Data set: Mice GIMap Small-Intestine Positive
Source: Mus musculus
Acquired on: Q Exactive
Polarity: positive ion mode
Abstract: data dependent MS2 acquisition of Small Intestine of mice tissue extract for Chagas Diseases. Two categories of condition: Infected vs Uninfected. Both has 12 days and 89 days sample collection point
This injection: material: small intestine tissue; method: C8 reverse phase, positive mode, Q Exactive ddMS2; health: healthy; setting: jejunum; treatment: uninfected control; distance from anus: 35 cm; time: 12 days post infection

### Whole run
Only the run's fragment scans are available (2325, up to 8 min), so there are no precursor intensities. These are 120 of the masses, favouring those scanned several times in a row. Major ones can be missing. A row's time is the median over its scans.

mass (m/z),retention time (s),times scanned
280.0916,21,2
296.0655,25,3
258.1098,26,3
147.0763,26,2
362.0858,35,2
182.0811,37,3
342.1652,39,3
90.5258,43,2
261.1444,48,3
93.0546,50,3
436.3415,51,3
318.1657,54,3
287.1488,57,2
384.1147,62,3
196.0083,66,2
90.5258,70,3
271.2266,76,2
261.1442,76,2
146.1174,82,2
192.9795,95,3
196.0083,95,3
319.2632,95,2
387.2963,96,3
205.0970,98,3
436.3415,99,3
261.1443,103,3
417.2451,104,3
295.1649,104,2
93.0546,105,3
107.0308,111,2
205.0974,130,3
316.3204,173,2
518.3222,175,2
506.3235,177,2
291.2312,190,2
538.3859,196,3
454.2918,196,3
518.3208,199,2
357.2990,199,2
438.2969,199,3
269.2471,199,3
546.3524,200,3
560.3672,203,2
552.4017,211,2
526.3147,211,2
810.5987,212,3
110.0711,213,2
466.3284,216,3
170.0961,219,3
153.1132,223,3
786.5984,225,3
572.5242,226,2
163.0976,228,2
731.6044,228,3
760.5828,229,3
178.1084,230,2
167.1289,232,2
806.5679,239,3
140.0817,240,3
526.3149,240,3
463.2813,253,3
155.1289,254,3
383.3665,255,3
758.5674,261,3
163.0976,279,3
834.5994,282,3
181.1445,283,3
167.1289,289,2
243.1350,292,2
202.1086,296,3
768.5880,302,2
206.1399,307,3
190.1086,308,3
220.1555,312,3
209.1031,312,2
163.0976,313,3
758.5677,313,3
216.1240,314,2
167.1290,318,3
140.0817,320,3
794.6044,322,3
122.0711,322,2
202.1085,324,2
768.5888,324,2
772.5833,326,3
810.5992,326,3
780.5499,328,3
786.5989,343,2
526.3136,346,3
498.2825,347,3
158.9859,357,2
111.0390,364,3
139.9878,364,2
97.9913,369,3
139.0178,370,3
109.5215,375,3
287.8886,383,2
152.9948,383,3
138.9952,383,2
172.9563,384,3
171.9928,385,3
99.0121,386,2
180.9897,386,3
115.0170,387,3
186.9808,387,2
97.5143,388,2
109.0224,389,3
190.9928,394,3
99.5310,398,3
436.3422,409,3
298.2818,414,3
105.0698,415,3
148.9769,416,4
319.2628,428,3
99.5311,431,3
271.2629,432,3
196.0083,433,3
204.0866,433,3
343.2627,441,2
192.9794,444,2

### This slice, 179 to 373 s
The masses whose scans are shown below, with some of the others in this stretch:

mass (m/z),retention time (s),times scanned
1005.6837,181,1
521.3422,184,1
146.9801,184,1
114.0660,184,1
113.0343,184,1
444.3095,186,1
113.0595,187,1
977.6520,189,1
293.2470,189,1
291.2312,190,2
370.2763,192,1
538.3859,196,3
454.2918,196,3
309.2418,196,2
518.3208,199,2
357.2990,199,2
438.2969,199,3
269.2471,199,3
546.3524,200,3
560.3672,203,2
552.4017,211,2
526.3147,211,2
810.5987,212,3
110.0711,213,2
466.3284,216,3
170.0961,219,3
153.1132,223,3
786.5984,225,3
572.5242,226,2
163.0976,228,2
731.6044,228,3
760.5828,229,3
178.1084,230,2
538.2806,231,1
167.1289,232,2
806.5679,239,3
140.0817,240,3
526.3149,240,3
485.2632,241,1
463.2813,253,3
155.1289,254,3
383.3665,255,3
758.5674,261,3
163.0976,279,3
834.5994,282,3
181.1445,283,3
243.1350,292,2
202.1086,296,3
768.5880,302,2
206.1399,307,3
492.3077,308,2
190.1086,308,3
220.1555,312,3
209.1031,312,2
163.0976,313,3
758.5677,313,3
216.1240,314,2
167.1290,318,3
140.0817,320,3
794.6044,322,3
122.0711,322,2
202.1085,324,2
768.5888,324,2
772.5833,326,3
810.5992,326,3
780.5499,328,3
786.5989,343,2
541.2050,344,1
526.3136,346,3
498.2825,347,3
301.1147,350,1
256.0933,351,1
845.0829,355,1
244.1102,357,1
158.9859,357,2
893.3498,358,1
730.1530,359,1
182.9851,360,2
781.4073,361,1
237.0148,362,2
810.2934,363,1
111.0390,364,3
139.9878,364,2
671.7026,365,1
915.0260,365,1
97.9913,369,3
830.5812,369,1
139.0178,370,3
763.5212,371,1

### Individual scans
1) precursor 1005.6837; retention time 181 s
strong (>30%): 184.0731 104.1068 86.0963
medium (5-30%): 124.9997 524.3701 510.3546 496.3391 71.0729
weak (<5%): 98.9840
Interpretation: Small ions: 104.1068 C5H14NO+, 86.0963 C5H12N+. Often a marker: 104.1068 (choline); isomers are possible. Formula: undetermined. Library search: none.

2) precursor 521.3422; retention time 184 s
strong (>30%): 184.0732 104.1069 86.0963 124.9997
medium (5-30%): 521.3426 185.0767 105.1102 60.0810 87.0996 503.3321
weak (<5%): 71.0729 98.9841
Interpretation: Likely the lipid LPC 18:2 (C26H51NO7P, [M]+). The selected precursor is its M+1 isotope peak.

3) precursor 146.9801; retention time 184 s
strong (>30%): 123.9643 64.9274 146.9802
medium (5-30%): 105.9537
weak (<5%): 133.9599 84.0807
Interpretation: Likely inorganic or metal-containing ion.

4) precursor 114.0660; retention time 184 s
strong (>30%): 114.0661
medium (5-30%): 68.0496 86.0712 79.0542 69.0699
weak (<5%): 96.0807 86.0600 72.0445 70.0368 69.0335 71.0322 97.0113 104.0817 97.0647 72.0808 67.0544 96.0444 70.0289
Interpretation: Composition C4H8N3O+; not identified further.

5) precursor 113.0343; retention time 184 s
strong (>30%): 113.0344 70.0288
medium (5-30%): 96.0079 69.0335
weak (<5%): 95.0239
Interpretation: Tentatively Uracil, O=c1cc[nH]c(=O)[nH]1 or a related isomer (C4H4N2O2, [M+H]+).
Candidates for C4H4N2O2 [M+H]+, with the chance of each: Uracil, O=c1cc[nH]c(=O)[nH]1 (0.40); not listed (0.60)
Assigned peaks: m/z 70.0288 C3H4NO+ (HNCO lost); m/z 95.0239 C4H3N2O+ (H2O lost); m/z 96.0079 C4H2NO2+ (NH3 lost); m/z 113.0344 C4H5N2O2+ precursor

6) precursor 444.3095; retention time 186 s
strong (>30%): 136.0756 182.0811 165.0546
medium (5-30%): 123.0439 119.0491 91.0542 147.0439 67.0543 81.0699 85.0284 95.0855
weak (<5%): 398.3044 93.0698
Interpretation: Tentatively the lipid FA 18:2 amide of tyrosine (C27H41NO4, [M+H]+).
Assigned peaks: m/z 67.0543 C5H7+; m/z 81.0699 C6H9+; m/z 85.0284 C4H5O2+; m/z 91.0542 C7H7+; m/z 95.0855 C7H11+; m/z 119.0491 C8H7O+; m/z 123.0439 C7H7O2+; m/z 136.0756 C8H10NO+; m/z 147.0439 C9H7O2+; m/z 165.0546 C9H9O3+; m/z 182.0811 C9H12NO3+; m/z 398.3044 C26H40NO2+ (CH2O2 lost)

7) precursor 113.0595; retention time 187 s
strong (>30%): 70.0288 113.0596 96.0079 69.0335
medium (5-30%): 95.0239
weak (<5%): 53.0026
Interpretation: Composition C6H9O2+; not identified further.

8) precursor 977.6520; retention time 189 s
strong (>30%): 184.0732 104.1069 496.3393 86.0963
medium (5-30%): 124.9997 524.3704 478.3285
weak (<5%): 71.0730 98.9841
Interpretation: Small ions: 104.1069 C5H14NO+, 86.0963 C5H12N+. Often a marker: 104.1069 (choline); isomers are possible. Formula: undetermined. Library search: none.

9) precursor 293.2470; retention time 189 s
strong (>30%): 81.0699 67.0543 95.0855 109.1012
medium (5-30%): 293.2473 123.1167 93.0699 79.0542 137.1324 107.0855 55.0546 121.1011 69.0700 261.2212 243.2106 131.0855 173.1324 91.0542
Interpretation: Tentatively the lipid FA 18:3 methyl ester (C19H32O2, [M+H]+).
Assigned peaks: m/z 55.0546 C4H7+; m/z 67.0543 C5H7+; m/z 69.0700 C5H9+; m/z 79.0542 C6H7+; m/z 81.0699 C6H9+; m/z 91.0542 C7H7+; m/z 93.0699 C7H9+; m/z 95.0855 C7H11+ (C12H22O2 lost); m/z 107.0855 C8H11+ (C11H22O2 lost); m/z 109.1012 C8H13+ (C11H20O2 lost); m/z 121.1011 C9H13+ (C10H20O2 lost); m/z 123.1167 C9H15+ (C10H18O2 lost); m/z 131.0855 C10H11+; m/z 137.1324 C10H17+ (C9H16O2 lost); m/z 243.2106 C18H27+; m/z 261.2212 C18H29O+ (CH4O lost); m/z 293.2473 C19H33O2+ precursor

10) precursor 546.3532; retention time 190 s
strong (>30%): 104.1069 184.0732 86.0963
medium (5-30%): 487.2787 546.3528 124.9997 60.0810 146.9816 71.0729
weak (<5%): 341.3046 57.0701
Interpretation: Tentatively the lipid LPC 20:3 (C28H52NO7P, [M+H]+).
Assigned peaks: m/z 60.0810 C3H10N+; m/z 86.0963 C5H12N+; m/z 104.1069 C5H14NO+; m/z 124.9997 C2H6O4P+; m/z 184.0732 C5H15NO4P+; m/z 341.3046 C21H41O3+; m/z 546.3528 C28H53NO7P+ precursor

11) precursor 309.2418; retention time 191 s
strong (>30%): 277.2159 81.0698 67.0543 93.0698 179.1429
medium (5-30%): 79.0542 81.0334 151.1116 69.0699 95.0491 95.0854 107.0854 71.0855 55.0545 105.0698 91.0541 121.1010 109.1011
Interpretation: Tentatively the lipid FA 18:3;O methyl ester (C19H32O3, [M+H]+).
Assigned peaks: m/z 55.0545 C4H7+; m/z 67.0543 C5H7+; m/z 69.0699 C5H9+; m/z 71.0855 C5H11+; m/z 79.0542 C6H7+; m/z 81.0334 C5H5O+; m/z 81.0698 C6H9+; m/z 91.0541 C7H7+; m/z 93.0698 C7H9+; m/z 95.0491 C6H7O+; m/z 95.0854 C7H11+; m/z 105.0698 C8H9+; m/z 107.0854 C8H11+; m/z 109.1011 C8H13+; m/z 121.1010 C9H13+ (C10H20O3 lost); m/z 151.1116 C10H15O+ (C9H18O2 lost); m/z 179.1429 C12H19O+ (C7H14O2 lost); m/z 277.2159 C18H29O2+ (CH4O lost)

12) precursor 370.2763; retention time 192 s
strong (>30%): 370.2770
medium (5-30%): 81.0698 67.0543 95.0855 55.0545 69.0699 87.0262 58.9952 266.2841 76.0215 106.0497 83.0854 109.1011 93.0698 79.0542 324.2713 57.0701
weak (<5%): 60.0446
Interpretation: Ion formula probably C21H40NO2S+.
Candidates for C21H39NO2S [M+H]+, with the chance of each: CCCCCCCCC=CCCCCCCCC1NC(C(=O)O)CS1 (in silico) (0.16); not listed (0.84)
Assigned peaks: m/z 55.0545 C4H7+; m/z 57.0701 C4H9+; m/z 58.9952 C2H3S+; m/z 60.0446 C2H6NO+; m/z 67.0543 C5H7+; m/z 69.0699 C5H9+; m/z 76.0215 C2H6NS+; m/z 79.0542 C6H7+; m/z 81.0698 C6H9+; m/z 83.0854 C6H11+; m/z 87.0262 C4H7S+; m/z 93.0698 C7H9+; m/z 95.0855 C7H11+; m/z 109.1011 C8H13+; m/z 266.2841 C18H36N+ (C3H4O2S lost); m/z 324.2713 C20H38NS+ (CH2O2 lost); m/z 370.2770 C21H40NO2S+ precursor

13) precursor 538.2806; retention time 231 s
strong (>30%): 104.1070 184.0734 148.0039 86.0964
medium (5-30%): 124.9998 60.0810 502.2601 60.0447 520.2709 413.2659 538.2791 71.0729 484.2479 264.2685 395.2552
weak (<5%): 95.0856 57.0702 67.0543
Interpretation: Mass differences fit H2O to 520.2709, 2 H2O to 502.2601. Formula candidates: C26H45NNaO7S+, score 0.59. If right, neutral C26H45NO7S, [M+Na]+. Under C26H45NNaO7S+: assigned product ions: 520.2709 C26H43NNaO6S+, 413.2659 C24H38NaO4+, 264.2685 C18H34N+, 148.0039 C2H7NNaO3S+, 104.1070 C5H14NO+, 95.0856 C7H11+, 86.0964 C5H12N+, 67.0543 C5H7+, 60.0810 C3H10N+, 60.0447 C2H6NO+, 57.0702 C4H9+. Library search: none.

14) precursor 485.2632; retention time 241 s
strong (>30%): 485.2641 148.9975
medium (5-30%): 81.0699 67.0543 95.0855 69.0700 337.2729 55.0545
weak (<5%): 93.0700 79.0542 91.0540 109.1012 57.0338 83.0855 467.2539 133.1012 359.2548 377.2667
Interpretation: Formula candidates: C27H37N2O6+, score 0.65; C23H43NaO7P+, score 0.17. Under C27H37N2O6+: peaks explained: 467.2539 C27H35N2O5+, 133.1012 C10H13+, 109.1012 C8H13+, 95.0855 C7H11+, 93.0700 C7H9+, 91.0540 C7H7+, 83.0855 C6H11+, 81.0699 C6H9+, 79.0542 C6H7+, 69.0700 C5H9+, 67.0543 C5H7+, 57.0338 C3H5O+, 55.0545 C4H7+. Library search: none.

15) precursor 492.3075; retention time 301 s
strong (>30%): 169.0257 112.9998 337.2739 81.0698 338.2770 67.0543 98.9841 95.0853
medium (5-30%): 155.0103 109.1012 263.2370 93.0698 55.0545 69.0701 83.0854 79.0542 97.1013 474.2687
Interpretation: Formula candidates: C24H47NO7P+, score 0.73. If right, neutral C24H46NO7P, [M+H]+. Under C24H47NO7P+: assigned ions: 337.2739 C21H37O3+, 263.2370 C18H31O+, 169.0257 C4H10O5P+, 155.0103 C3H8O5P+, 112.9998 CH6O4P+, 109.1012 C8H13+, 98.9841 H4O4P+, 97.1013 C7H13+, 95.0853 C7H11+, 93.0698 C7H9+, 83.0854 C6H11+, 81.0698 C6H9+, 79.0542 C6H7+, 69.0701 C5H9+, 67.0543 C5H7+, 55.0545 C4H7+. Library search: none.

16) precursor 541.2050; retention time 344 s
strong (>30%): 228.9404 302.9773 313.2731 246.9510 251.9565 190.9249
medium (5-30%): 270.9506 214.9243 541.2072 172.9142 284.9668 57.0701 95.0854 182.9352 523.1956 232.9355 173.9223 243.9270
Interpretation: Mass differences fit H2O to 523.1956. Small ions: 95.0854 C7H11+, 57.0701 C4H9+. Formula: undetermined. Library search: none.

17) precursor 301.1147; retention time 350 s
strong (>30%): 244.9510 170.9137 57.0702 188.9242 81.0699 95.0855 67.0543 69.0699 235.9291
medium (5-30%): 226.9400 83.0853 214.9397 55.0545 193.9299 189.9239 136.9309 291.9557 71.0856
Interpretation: Small ions: 95.0855 C7H11+, 83.0853 C6H11+, 81.0699 C6H9+, 71.0856 C5H11+, 69.0699 C5H9+, 67.0543 C5H7+, 57.0702 C4H9+, 55.0545 C4H7+. Formula: undetermined. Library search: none.

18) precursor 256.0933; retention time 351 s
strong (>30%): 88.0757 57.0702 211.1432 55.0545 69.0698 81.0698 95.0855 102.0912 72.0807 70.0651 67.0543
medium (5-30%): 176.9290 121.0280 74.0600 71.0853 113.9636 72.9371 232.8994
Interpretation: Small ions: 102.0912 C5H12NO+, 95.0855 C7H11+, 88.0757 C4H10NO+, 81.0698 C6H9+, 74.0600 C3H8NO+, 72.0807 C4H10N+, 71.0853 C5H11+, 70.0651 C4H8N+, 69.0698 C5H9+, 67.0543 C5H7+, 57.0702 C4H9+, 55.0545 C4H7+. Often a marker: 70.0651 (proline immonium); isomers are possible. Formula: undetermined. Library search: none.

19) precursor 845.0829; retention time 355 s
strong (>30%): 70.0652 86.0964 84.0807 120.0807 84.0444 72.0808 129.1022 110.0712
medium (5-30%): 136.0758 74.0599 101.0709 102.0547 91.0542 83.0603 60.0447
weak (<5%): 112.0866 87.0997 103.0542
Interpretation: Small ions: 136.0758 C8H10NO+, 129.1022 C6H13N2O+, 120.0807 C8H10N+, 110.0712 C5H8N3+, 102.0547 C4H8NO2+, 101.0709 C4H9N2O+, 91.0542 C7H7+, 86.0964 C5H12N+, 84.0807 C5H10N+, 84.0444 C4H6NO+, 83.0603 C4H7N2+, 74.0599 C3H8NO+, 72.0808 C4H10N+, 70.0652 C4H8N+, 60.0447 C2H6NO+. Often a marker: 136.0758 (tyrosine immonium), 120.0807 (phenylalanine immonium), 110.0712 (histidine immonium); isomers are possible. Formula: undetermined. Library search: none.

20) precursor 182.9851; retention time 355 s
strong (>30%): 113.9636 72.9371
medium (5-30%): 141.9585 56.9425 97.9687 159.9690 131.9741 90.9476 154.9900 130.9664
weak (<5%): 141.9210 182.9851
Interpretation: Likely inorganic or metal-containing ion.

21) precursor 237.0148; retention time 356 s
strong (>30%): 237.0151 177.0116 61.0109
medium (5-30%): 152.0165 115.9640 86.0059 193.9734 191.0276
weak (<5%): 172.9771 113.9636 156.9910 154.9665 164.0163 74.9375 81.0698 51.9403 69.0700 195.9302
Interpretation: Tentatively 2-(4,5-dihydro-1,3-thiazol-2-yl)-1,3-benzothiazol-6-ol, Oc1ccc2nc(C3=NCCS3)sc2c1 (C10H8N2OS2, [M+H]+). Likely class: Benzothiazoles.
Candidates for C10H8N2OS2 [M+H]+, with the chance of each: 2-(4,5-dihydro-1,3-thiazol-2-yl)-1,3-benzothiazol-6-ol, Oc1ccc2nc(C3=NCCS3)sc2c1 (0.52); not listed (0.48)
Assigned peaks: m/z 61.0109 C2H5S+ (C8H4N2OS lost); m/z 86.0059 C3H4NS+ (C7H5NOS lost); m/z 152.0165 C7H6NOS+ (C3H3NS lost); m/z 177.0116 C8H5N2OS+ (C2H4S lost); m/z 191.0276 C9H7N2OS+ (CH2S lost); m/z 237.0151 C10H9N2OS2+ precursor

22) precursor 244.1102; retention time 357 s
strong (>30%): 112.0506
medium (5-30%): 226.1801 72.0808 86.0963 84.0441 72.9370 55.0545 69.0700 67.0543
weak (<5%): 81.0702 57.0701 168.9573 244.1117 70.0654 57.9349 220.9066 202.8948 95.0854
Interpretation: Small ions: 112.0506 C4H6N3O+, 86.0963 C5H12N+, 84.0441 C4H6NO+, 72.0808 C4H10N+, 69.0700 C5H9+, 67.0543 C5H7+, 55.0545 C4H7+. Often a marker: 86.0963 (leucine or isoleucine immonium); isomers are possible. Formula: undetermined. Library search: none.

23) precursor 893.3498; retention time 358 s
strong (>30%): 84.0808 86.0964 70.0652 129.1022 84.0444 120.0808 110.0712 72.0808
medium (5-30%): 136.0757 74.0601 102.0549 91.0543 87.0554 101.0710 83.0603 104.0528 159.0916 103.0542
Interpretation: Small ions: 159.0916 C10H11N2+, 136.0757 C8H10NO+, 129.1022 C6H13N2O+, 120.0808 C8H10N+, 110.0712 C5H8N3+, 103.0542 C8H7+, 102.0549 C4H8NO2+, 101.0710 C4H9N2O+, 91.0543 C7H7+, 87.0554 C3H7N2O+, 86.0964 C5H12N+, 84.0808 C5H10N+, 84.0444 C4H6NO+, 83.0603 C4H7N2+, 74.0601 C3H8NO+, 72.0808 C4H10N+, 70.0652 C4H8N+. Often a marker: 136.0757 (tyrosine immonium), 120.0808 (phenylalanine immonium), 110.0712 (histidine immonium); isomers are possible. Formula: undetermined. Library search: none.

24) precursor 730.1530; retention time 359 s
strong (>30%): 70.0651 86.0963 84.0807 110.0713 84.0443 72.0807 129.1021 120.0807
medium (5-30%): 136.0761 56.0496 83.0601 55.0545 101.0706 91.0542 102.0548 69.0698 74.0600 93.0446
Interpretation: Small ions: 136.0761 C8H10NO+, 129.1021 C6H13N2O+, 120.0807 C8H10N+, 110.0713 C5H8N3+, 102.0548 C4H8NO2+, 101.0706 C4H9N2O+, 93.0446 C5H5N2+, 91.0542 C7H7+, 86.0963 C5H12N+, 84.0807 C5H10N+, 84.0443 C4H6NO+, 83.0601 C4H7N2+, 74.0600 C3H8NO+, 72.0807 C4H10N+, 70.0651 C4H8N+, 69.0698 C5H9+, 56.0496 C3H6N+, 55.0545 C4H7+. Often a marker: 136.0761 (tyrosine immonium), 120.0807 (phenylalanine immonium), 110.0713 (histidine immonium); isomers are possible. Formula: undetermined. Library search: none.

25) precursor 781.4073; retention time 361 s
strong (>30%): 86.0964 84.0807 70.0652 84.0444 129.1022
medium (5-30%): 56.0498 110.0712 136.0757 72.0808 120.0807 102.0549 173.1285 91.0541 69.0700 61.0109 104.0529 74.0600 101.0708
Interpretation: Small ions: 173.1285 C8H17N2O2+, 136.0757 C8H10NO+, 129.1022 C6H13N2O+, 120.0807 C8H10N+, 110.0712 C5H8N3+, 102.0549 C4H8NO2+, 101.0708 C4H9N2O+, 91.0541 C7H7+, 86.0964 C5H12N+, 84.0807 C5H10N+, 84.0444 C4H6NO+, 74.0600 C3H8NO+, 72.0808 C4H10N+, 70.0652 C4H8N+, 69.0700 C5H9+, 56.0498 C3H6N+. Often a marker: 136.0757 (tyrosine immonium), 120.0807 (phenylalanine immonium), 110.0712 (histidine immonium); isomers are possible. Formula: undetermined. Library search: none.

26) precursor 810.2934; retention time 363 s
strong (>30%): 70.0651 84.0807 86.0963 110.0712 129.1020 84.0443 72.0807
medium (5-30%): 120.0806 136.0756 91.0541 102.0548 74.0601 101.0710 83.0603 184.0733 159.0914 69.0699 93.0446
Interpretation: Small ions: 159.0914 C10H11N2+, 136.0756 C8H10NO+, 129.1020 C6H13N2O+, 120.0806 C8H10N+, 110.0712 C5H8N3+, 102.0548 C4H8NO2+, 101.0710 C4H9N2O+, 93.0446 C5H5N2+, 91.0541 C7H7+, 86.0963 C5H12N+, 84.0807 C5H10N+, 84.0443 C4H6NO+, 83.0603 C4H7N2+, 74.0601 C3H8NO+, 72.0807 C4H10N+, 70.0651 C4H8N+, 69.0699 C5H9+. Often a marker: 136.0756 (tyrosine immonium), 120.0806 (phenylalanine immonium), 110.0712 (histidine immonium); isomers are possible. Formula: undetermined. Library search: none.

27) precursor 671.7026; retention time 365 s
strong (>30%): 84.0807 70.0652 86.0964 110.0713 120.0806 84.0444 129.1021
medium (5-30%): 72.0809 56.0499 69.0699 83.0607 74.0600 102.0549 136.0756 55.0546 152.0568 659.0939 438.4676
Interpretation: Small ions: 136.0756 C8H10NO+, 129.1021 C6H13N2O+, 120.0806 C8H10N+, 110.0713 C5H8N3+, 102.0549 C4H8NO2+, 86.0964 C5H12N+, 84.0807 C5H10N+, 84.0444 C4H6NO+, 83.0607 C4H7N2+, 74.0600 C3H8NO+, 72.0809 C4H10N+, 70.0652 C4H8N+, 69.0699 C5H9+, 56.0499 C3H6N+, 55.0546 C4H7+. Often a marker: 120.0806 (phenylalanine immonium), 110.0713 (histidine immonium), 86.0964 (leucine or isoleucine immonium); isomers are possible. Formula: undetermined. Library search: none.

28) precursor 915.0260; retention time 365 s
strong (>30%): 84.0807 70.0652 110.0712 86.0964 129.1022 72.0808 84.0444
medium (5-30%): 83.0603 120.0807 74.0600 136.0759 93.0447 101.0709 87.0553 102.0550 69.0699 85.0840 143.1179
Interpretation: Small ions: 143.1179 C7H15N2O+, 136.0759 C8H10NO+, 129.1022 C6H13N2O+, 120.0807 C8H10N+, 110.0712 C5H8N3+, 102.0550 C4H8NO2+, 101.0709 C4H9N2O+, 93.0447 C5H5N2+, 87.0553 C3H7N2O+, 86.0964 C5H12N+, 84.0807 C5H10N+, 84.0444 C4H6NO+, 83.0603 C4H7N2+, 74.0600 C3H8NO+, 72.0808 C4H10N+, 70.0652 C4H8N+, 69.0699 C5H9+. Often a marker: 110.0712 (histidine immonium), 86.0964 (leucine or isoleucine immonium), 84.0807 (lysine or pipecolate immonium); isomers are possible. Formula: undetermined. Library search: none.

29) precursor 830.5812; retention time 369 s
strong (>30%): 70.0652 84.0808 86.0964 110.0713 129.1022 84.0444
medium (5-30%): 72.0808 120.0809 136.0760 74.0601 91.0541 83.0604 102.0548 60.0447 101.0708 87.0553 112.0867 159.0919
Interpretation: Small ions: 159.0919 C10H11N2+, 136.0760 C8H10NO+, 129.1022 C6H13N2O+, 120.0809 C8H10N+, 112.0867 C5H10N3+, 110.0713 C5H8N3+, 102.0548 C4H8NO2+, 101.0708 C4H9N2O+, 91.0541 C7H7+, 87.0553 C3H7N2O+, 86.0964 C5H12N+, 84.0808 C5H10N+, 84.0444 C4H6NO+, 83.0604 C4H7N2+, 74.0601 C3H8NO+, 72.0808 C4H10N+, 70.0652 C4H8N+, 60.0447 C2H6NO+. Often a marker: 136.0760 (tyrosine immonium), 120.0809 (phenylalanine immonium), 110.0713 (histidine immonium); isomers are possible. Formula: undetermined. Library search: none.

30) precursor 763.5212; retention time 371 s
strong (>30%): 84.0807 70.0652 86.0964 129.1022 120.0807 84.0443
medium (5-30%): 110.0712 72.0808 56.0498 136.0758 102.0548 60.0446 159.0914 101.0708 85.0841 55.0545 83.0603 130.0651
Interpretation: Small ions: 159.0914 C10H11N2+, 136.0758 C8H10NO+, 130.0651 C9H8N+, 129.1022 C6H13N2O+, 120.0807 C8H10N+, 110.0712 C5H8N3+, 102.0548 C4H8NO2+, 101.0708 C4H9N2O+, 86.0964 C5H12N+, 84.0807 C5H10N+, 84.0443 C4H6NO+, 83.0603 C4H7N2+, 72.0808 C4H10N+, 70.0652 C4H8N+, 60.0446 C2H6NO+, 56.0498 C3H6N+, 55.0545 C4H7+. Often a marker: 136.0758 (tyrosine immonium), 120.0807 (phenylalanine immonium), 110.0712 (histidine immonium); isomers are possible. Formula: undetermined. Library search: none.

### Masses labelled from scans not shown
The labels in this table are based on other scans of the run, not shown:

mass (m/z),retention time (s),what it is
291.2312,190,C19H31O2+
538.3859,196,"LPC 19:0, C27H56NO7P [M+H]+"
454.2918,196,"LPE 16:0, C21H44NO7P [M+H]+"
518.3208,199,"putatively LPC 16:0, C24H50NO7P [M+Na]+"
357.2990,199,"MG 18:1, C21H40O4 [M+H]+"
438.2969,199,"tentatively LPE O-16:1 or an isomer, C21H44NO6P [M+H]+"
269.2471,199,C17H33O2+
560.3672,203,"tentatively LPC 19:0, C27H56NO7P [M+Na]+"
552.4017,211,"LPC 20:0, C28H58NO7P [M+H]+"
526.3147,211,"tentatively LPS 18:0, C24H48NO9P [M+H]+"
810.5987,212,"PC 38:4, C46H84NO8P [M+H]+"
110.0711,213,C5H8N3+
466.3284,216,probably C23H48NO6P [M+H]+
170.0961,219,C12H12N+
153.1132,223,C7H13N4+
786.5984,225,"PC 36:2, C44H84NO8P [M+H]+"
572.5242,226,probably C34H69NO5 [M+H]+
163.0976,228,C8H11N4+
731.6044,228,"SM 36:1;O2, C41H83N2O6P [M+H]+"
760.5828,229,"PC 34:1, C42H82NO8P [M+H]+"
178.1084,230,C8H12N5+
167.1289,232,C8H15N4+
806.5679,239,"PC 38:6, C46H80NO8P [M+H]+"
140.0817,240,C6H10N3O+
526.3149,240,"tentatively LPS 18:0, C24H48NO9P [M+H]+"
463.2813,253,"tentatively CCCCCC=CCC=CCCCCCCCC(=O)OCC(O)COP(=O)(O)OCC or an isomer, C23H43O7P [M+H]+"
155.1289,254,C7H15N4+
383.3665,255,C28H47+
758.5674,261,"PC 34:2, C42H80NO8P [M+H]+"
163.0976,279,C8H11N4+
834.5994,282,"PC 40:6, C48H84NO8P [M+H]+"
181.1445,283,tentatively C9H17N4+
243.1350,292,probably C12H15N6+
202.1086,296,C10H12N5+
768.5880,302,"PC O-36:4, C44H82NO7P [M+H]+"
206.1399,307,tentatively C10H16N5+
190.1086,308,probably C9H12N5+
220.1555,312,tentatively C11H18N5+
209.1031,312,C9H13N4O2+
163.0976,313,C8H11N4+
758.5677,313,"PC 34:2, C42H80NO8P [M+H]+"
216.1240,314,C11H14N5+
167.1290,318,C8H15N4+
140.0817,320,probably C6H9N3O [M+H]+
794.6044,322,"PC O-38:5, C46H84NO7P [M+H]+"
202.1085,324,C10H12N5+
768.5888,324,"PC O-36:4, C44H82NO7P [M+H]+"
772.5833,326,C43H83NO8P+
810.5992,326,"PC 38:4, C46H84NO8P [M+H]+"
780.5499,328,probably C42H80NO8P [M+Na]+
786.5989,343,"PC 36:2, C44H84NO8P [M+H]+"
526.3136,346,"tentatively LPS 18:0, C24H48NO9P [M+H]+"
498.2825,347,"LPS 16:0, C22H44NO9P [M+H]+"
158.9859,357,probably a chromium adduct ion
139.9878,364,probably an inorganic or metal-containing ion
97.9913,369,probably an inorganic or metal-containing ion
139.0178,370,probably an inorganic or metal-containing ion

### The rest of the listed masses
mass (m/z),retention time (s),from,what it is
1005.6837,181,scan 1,unlabelled
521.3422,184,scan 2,perhaps an isotope peak of C26H51NO7P+
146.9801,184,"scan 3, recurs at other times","probably an inorganic or metal-containing ion (perhaps background, or a peak's tail)"
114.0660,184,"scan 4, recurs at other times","probably C4H8N3O+ (perhaps background, or a peak's tail)"
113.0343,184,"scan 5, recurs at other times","tentatively Uracil or an isomer, C4H4N2O2 [M+H]+ (perhaps background, or a peak's tail)"
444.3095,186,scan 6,"tentatively FA 18:2 amide of tyrosine, C27H41NO4 [M+H]+"
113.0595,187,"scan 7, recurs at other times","probably C6H9O2+ (perhaps background, or a peak's tail)"
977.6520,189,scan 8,unlabelled
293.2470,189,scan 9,"tentatively FA 18:3 methyl ester, C19H32O2 [M+H]+"
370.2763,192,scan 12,tentatively C21H40NO2S+
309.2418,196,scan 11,"tentatively FA 18:3;O methyl ester, C19H32O3 [M+H]+"
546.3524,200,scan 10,"tentatively LPC 20:3, C28H52NO7P [M+H]+"
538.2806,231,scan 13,unlabelled
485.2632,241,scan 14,unlabelled
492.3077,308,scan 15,unlabelled
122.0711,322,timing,probably [M+H-H2O]+ of the molecule that gives 140.0817 (C6H9N3O)
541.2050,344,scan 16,unlabelled
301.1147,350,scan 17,unlabelled
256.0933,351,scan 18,unlabelled
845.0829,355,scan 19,unlabelled
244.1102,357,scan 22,unlabelled
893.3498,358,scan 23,unlabelled
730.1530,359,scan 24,unlabelled
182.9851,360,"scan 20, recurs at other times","probably an inorganic or metal-containing ion (perhaps background, or a peak's tail)"
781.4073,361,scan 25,unlabelled
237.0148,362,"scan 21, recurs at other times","tentatively 2-(4,5-dihydro-1,3-thiazol-2-yl)-1,3-benzothiazol-6-ol, C10H8N2OS2 [M+H]+ (perhaps background, or a peak's tail)"
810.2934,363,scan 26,unlabelled
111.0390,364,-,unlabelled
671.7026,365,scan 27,unlabelled
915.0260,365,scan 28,unlabelled
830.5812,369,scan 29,unlabelled
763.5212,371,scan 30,unlabelled

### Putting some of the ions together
- At 320 s, 2 masses probably come from one molecule, C6H9N3O: 140.0817 [M+H]+ and 122.0711 [M+H-H2O]+.